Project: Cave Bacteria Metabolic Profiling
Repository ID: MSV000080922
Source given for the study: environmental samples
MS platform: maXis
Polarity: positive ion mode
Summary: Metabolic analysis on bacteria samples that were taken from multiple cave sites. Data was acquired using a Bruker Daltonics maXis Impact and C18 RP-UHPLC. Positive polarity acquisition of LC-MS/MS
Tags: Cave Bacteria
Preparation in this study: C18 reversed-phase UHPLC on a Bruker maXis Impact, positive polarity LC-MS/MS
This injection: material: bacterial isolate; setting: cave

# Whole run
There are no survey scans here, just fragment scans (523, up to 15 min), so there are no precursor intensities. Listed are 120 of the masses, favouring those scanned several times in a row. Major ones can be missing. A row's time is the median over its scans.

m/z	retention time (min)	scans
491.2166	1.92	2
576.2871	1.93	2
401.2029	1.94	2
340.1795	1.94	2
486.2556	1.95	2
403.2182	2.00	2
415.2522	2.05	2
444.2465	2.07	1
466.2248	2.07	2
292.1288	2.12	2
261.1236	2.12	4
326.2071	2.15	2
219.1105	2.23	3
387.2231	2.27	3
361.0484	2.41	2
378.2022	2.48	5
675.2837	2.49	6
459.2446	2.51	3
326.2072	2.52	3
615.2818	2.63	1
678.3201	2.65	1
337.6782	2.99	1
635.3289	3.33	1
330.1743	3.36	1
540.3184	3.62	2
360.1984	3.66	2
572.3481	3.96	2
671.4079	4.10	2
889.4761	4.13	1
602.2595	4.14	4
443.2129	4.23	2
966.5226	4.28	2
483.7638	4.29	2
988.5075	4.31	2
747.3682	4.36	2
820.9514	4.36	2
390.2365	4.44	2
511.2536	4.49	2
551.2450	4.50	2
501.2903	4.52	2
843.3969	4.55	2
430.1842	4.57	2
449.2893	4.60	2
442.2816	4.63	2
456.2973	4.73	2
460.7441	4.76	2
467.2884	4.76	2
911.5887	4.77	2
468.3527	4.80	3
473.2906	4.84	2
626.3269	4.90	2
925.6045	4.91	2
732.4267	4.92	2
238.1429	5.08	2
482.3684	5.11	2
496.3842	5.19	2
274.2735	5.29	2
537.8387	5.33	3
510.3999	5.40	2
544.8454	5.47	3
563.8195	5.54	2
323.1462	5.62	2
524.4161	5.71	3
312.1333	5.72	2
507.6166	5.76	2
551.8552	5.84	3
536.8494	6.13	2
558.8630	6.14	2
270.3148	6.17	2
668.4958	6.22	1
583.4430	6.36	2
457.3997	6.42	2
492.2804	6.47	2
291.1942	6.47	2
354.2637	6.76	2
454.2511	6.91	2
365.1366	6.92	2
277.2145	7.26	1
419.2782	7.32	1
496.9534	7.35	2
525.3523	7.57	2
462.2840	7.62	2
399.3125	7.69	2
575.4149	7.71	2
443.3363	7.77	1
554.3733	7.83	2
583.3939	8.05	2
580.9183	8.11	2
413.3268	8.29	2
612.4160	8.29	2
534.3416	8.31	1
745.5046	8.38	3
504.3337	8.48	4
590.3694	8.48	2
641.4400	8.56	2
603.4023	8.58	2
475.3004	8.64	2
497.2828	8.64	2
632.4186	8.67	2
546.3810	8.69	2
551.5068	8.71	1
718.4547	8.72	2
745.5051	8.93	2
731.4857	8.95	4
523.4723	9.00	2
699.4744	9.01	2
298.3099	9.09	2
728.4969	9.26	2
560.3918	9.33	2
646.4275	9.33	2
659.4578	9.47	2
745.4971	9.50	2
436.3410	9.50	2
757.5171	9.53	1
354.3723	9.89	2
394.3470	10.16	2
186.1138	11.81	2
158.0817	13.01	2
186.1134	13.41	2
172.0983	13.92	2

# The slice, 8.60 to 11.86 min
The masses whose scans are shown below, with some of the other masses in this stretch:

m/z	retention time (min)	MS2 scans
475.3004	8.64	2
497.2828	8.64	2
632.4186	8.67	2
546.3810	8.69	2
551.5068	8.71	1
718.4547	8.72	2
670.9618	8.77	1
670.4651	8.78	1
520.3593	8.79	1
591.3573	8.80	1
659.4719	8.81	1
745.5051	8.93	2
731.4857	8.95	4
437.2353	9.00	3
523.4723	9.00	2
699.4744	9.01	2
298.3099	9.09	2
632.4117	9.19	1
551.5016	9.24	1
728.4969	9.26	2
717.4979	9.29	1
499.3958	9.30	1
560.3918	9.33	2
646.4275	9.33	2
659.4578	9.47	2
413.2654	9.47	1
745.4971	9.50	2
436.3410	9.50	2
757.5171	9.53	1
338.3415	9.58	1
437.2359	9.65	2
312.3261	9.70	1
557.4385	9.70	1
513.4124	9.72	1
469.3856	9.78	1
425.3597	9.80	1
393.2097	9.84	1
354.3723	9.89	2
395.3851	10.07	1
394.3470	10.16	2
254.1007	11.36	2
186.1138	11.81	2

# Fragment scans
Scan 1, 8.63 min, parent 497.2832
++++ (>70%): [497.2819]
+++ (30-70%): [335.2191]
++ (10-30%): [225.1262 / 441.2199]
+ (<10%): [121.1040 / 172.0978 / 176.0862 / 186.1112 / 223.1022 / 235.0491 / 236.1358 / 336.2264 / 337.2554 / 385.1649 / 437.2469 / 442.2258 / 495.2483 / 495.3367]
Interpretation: Ion formula probably C28H43NaO4P+. This ion alone may not settle the call.

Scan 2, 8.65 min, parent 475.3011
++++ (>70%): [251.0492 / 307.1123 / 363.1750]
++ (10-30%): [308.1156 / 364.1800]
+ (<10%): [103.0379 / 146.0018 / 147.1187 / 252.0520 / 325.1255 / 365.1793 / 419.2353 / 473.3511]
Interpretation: Ion C28H44O4P+, likely [M+H]+ of C28H43O4P; structure open. Likely class: Organic phosphoric acids and derivatives.
Peak assignments: 147.1187: C11H15+; 307.1123: C16H20O4P+; 363.1750: C20H28O4P+; 419.2353: C24H36O4P+

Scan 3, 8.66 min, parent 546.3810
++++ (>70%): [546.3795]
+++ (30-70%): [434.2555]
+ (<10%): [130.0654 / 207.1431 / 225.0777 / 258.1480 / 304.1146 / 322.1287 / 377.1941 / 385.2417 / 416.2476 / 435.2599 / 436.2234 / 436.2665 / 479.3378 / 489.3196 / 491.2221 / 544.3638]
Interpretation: Ranked ion formulas (unconfirmed): C32H52NO6+, score 0.26. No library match.

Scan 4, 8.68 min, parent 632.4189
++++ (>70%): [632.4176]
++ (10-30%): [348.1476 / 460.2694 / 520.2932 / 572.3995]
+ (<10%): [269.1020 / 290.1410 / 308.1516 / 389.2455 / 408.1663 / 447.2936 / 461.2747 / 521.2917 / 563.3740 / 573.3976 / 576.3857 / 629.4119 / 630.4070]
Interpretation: Ion formula probably C34H59NNaO8+. This scan alone may not settle the call.
Peak assignments: 290.1410: C16H20NO4+; 308.1516: C16H22NO5+; 408.1663: C18H27NNaO8+; 460.2694: C24H39NNaO6+; 520.2932: C26H43NNaO8+; 572.3995: C34H54NO6+; 632.4176: precursor

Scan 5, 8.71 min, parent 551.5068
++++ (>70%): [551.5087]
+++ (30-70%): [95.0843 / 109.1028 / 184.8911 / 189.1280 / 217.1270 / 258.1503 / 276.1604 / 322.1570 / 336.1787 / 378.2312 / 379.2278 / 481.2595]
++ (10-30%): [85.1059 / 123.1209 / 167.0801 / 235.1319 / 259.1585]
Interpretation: Small ions: 109.1028 C8H13+. Formula: undetermined. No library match.

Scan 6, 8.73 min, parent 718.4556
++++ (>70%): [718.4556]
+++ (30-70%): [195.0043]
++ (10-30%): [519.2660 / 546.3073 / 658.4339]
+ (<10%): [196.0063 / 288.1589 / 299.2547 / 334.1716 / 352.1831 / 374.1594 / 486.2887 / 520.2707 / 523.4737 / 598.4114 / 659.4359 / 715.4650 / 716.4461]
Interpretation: Losses from the precursor: C2H4O2 to 658.4339. Formula: undetermined. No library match.

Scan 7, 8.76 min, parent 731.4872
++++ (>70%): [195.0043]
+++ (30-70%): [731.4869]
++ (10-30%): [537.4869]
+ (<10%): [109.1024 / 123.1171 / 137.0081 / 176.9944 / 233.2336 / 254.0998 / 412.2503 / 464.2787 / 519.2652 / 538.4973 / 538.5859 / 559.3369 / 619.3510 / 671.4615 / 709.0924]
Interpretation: Ion formula probably C37H73NaO10P+.
Peak assignments: 109.1024: C8H13+; 123.1171: C9H15+; 137.0081: C3H5O6+; 519.2652: C23H45NaO9P+; 559.3369: C27H53NaO8P+; 671.4615: C35H69NaO8P+; 731.4869: precursor

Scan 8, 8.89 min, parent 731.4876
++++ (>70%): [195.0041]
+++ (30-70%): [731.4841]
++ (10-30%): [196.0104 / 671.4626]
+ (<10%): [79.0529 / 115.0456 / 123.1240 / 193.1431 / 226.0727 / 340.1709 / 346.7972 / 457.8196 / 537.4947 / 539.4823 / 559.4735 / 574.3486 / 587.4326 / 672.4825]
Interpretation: Ion formula probably C37H73NaO10P+.
Peak assignments: 193.1431: C9H21O4+; 671.4626: C35H69NaO8P+; 731.4841: precursor

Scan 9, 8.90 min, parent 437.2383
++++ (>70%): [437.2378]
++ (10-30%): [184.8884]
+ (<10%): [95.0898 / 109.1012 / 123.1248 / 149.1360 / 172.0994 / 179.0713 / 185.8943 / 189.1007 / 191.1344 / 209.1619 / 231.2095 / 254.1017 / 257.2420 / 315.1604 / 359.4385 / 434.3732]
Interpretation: Ion formula probably C21H33N4O6+. The call may need more than this one scan.

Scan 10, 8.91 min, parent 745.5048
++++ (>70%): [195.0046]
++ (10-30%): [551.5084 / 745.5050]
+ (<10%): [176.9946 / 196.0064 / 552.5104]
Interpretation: Ion C38H75NaO10P+, likely [M+Na]+ of C38H75O10P; structure open. Likely class: Glycerophospholipids.
Peak assignments: 551.5084: C35H67O4+; 745.5050: precursor

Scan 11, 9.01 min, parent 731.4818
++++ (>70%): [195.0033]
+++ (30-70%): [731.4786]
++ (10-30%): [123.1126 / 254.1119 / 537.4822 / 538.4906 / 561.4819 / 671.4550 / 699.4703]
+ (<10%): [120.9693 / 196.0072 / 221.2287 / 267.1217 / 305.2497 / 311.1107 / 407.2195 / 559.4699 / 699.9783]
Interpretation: Ion formula probably C37H73NaO10P+.
Peak assignments: 120.9693: C2H2O4P+; 221.2287: C16H29+; 305.2497: C20H33O2+; 671.4550: C35H69NaO8P+; 731.4786: precursor

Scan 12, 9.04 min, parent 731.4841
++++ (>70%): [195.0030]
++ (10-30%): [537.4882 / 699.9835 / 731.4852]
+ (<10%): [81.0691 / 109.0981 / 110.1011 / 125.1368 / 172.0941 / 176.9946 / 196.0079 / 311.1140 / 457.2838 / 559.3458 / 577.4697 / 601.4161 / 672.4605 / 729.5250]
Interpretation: Ion formula probably C37H73NaO10P+.
Peak assignments: 195.0030: C3H9NaO6P+; 731.4852: precursor

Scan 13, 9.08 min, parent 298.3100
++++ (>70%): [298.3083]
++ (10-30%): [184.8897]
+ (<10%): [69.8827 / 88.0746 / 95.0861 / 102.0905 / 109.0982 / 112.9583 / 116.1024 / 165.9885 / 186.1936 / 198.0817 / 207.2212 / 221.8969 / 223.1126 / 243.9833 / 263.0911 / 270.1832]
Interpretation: Ion formula probably C19H40NO+.

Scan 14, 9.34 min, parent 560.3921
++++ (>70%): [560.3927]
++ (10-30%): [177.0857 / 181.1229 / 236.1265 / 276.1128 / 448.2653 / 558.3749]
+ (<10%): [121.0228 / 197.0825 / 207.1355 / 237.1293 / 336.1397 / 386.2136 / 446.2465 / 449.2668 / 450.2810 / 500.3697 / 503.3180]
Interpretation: Ion formula probably C31H55NNaO6+. This scan alone may not settle the call.
Peak assignments: 181.1229: C11H17O2+; 197.0825: C10H13O4+; 207.1355: C11H20NaO2+; 336.1397: C15H23NNaO6+; 446.2465: C23H37NNaO6+; 448.2653: C23H39NNaO6+; 500.3697: C29H51NNaO4+; 560.3927: precursor

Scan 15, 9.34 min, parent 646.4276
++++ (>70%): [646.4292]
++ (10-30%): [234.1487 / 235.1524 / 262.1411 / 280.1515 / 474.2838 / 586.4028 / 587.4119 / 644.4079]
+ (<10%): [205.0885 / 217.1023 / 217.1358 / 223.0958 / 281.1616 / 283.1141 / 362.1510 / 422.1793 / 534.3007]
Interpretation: Ion formula probably C35H61NNaO8+. This scan alone may not settle the call.
Peak assignments: 235.1524: C11H23O5+; 281.1616: C12H25O7+; 422.1793: C19H29NNaO8+; 474.2838: C25H41NNaO6+; 534.3007: C27H45NNaO8+; 586.4028: C33H57NNaO6+; 646.4292: precursor

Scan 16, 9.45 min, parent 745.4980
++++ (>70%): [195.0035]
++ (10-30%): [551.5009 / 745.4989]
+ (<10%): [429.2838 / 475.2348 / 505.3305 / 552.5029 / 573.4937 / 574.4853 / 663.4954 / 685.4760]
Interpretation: Ion C38H75NaO10P+, likely [M+Na]+ of C38H75O10P; structure open. Likely class: Glycerophospholipids.
Peak assignments: 573.4937: C37H65O4+; 685.4760: C36H71NaO8P+; 745.4989: precursor

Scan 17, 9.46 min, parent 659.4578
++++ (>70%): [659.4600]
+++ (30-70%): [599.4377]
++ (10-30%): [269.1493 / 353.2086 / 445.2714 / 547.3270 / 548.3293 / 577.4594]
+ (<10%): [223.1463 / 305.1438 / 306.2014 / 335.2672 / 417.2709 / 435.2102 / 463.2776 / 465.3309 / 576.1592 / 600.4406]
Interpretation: Ion C36H64N2NaO7+, likely [M+Na]+ of C36H64N2O7; structure open. This scan alone may not settle the call.
Peak assignments: 306.2014: C16H29NNaO3+; 435.2102: C20H32N2NaO7+; 445.2714: C23H38N2NaO5+; 599.4377: C34H60N2NaO5+; 659.4600: precursor

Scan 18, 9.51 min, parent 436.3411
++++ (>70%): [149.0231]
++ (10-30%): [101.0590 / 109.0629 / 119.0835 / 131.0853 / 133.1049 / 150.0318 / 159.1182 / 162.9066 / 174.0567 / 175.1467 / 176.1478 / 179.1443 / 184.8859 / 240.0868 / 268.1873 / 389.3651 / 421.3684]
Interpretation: Ion formula probably C26H46NO4+. This scan alone may not settle the call. Much of the strong signal is not assigned to this ion.

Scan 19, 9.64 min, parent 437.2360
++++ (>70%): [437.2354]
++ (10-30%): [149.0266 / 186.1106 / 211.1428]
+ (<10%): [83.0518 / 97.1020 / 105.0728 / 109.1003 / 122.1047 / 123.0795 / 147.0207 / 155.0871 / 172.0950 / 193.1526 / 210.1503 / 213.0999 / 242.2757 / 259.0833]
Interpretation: Small ions: 97.1020 C7H13+. Formula: undetermined. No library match.

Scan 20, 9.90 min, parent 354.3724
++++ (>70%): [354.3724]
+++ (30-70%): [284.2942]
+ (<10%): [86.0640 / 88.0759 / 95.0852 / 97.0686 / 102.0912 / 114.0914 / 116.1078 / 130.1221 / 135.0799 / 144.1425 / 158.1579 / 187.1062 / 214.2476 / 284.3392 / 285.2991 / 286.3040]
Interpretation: Likely amylamine-C18:0, CCCCCCCCCCCCCCCCCC(=O)NCCCCC or a close isomer (C23H47NO, [M+H]+). Likely class: Fatty Acyls.
Peak assignments: 88.0759: C4H10NO+; 95.0852: C7H11+; 102.0912: C5H12NO+; 114.0914: C6H12NO+; 116.1078: C6H14NO+; 130.1221: C7H16NO+; 284.2942: C18H38NO+; 354.3724: precursor
Candidates for C23H47NO [M+H]+, with the chance of each: amylamine-C18:0, CCCCCCCCCCCCCCCCCC(=O)NCCCCC 0.15; N-(3-methylbutyl)octadecanamide, CCCCCCCCCCCCCCCCCC(=O)NCCC(C)C 0.12; not listed 0.73

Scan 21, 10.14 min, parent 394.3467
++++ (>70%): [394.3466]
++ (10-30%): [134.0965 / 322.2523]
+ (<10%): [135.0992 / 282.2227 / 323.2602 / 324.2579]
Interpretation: Tentative: DODPA (C28H43N, [M+H]+), CC(C)(C)CC(C)(C)c1ccc(Nc2ccc(C(C)(C)CC(C)(C)C)cc2)cc1, or a close isomer.
Peak assignments: 134.0965: C9H12N+; 322.2523: C23H32N+; 394.3466: precursor

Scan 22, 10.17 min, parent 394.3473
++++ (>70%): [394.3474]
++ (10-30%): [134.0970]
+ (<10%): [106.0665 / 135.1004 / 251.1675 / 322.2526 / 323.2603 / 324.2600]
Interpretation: [M+H]+ of C28H43N; best candidate, uncertain: DODPA, CC(C)(C)CC(C)(C)c1ccc(Nc2ccc(C(C)(C)CC(C)(C)C)cc2)cc1. Likely class: Benzene and substituted derivatives.
Peak assignments: 106.0665: C7H8N+; 134.0970: C9H12N+; 322.2526: C23H32N+; 394.3474: precursor
Candidates for C28H43N [M+H]+, with the chance of each: DODPA, CC(C)(C)CC(C)(C)c1ccc(Nc2ccc(C(C)(C)CC(C)(C)C)cc2)cc1 0.70; CCCCCC(C)(C)c1ccc(Nc2ccc(C(C)(C)CCCCC)cc2)cc1 0.12; CCC(C)(C)C(C)(C)c1ccc(Nc2ccc(C(C)(C)C(C)(C)CC)cc2)cc1 0.04; not listed 0.14

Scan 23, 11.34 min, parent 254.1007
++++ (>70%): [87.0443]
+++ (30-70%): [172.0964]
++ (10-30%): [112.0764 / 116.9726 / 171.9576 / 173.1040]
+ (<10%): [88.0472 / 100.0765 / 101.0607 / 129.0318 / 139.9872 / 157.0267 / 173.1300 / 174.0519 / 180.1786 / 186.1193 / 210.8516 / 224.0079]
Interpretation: Ion C10H17NNaO5+, likely [M+Na]+ of C10H17NO5; structure open. Likely class: Carboxylic acids and derivatives. This scan alone may not settle the call.
Peak assignments: 87.0443: C4H7O2+; 100.0765: C5H10NO+; 101.0607: C5H9O2+; 112.0764: C6H10NO+
Candidates for C10H17NO5 [M+Na]+, with the chance of each: 2-[acetyl(2-acetyloxyethyl)amino]ethyl acetate, CC(=O)OCCN(CCOC(C)=O)C(C)=O 0.37; not listed 0.63

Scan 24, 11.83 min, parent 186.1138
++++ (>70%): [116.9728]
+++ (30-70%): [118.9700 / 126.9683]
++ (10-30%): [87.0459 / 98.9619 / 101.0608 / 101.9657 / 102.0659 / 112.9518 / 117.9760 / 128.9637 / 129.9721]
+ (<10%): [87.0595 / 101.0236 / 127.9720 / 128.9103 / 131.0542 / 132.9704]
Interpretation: Ion formula probably C9H16NO3+. The call may need more than this one scan. Much of the strong signal is not assigned to this ion.

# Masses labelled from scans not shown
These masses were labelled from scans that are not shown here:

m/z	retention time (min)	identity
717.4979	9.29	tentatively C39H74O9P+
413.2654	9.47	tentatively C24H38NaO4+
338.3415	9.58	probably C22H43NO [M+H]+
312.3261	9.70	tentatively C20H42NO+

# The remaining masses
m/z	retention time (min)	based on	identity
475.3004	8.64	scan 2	probably C28H43O4P [M+H]+
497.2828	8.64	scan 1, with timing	probably [M+Na]+ of the molecule that gives 475.3004 (C28H43O4P)
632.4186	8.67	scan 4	tentatively C34H59NNaO8+
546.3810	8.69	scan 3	unlabelled
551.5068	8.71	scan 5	unlabelled
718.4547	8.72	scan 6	unlabelled
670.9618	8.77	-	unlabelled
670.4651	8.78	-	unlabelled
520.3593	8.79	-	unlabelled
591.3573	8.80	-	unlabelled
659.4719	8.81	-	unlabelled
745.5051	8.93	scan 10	probably C38H75O10P [M+Na]+
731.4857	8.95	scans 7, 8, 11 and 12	tentatively C37H73NaO10P+
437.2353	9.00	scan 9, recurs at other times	tentatively C21H33N4O6+ (perhaps background, or a peak's tail)
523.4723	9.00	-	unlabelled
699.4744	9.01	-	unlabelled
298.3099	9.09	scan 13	tentatively C19H40NO+
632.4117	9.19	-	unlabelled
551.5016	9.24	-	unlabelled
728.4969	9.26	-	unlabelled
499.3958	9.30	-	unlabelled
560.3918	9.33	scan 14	tentatively C31H55NNaO6+
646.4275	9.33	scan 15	tentatively C35H61NNaO8+
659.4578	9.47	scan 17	probably C36H64N2O7 [M+Na]+
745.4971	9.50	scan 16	probably C38H75O10P [M+Na]+
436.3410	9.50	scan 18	tentatively C26H46NO4+ (the spectrum may be mixed)
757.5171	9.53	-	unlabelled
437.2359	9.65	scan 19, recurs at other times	unlabelled (perhaps background, or a peak's tail)
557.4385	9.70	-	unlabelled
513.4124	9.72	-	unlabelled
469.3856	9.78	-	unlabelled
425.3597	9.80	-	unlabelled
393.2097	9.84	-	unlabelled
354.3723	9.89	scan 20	likely amylamine-C18:0 or an isomer, C23H47NO [M+H]+
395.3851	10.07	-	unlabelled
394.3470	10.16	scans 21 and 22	tentatively DODPA or an isomer, C28H43N [M+H]+, usually a lab contaminant
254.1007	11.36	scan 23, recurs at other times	probably C10H17NO5 [M+Na]+ (perhaps background, or a peak's tail)
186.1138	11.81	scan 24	tentatively C9H16NO3+ (the spectrum may be mixed)

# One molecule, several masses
- At 8.64 min, 2 masses probably come from one molecule, C28H43O4P: 475.3004 [M+H]+ and 497.2828 [M+Na]+.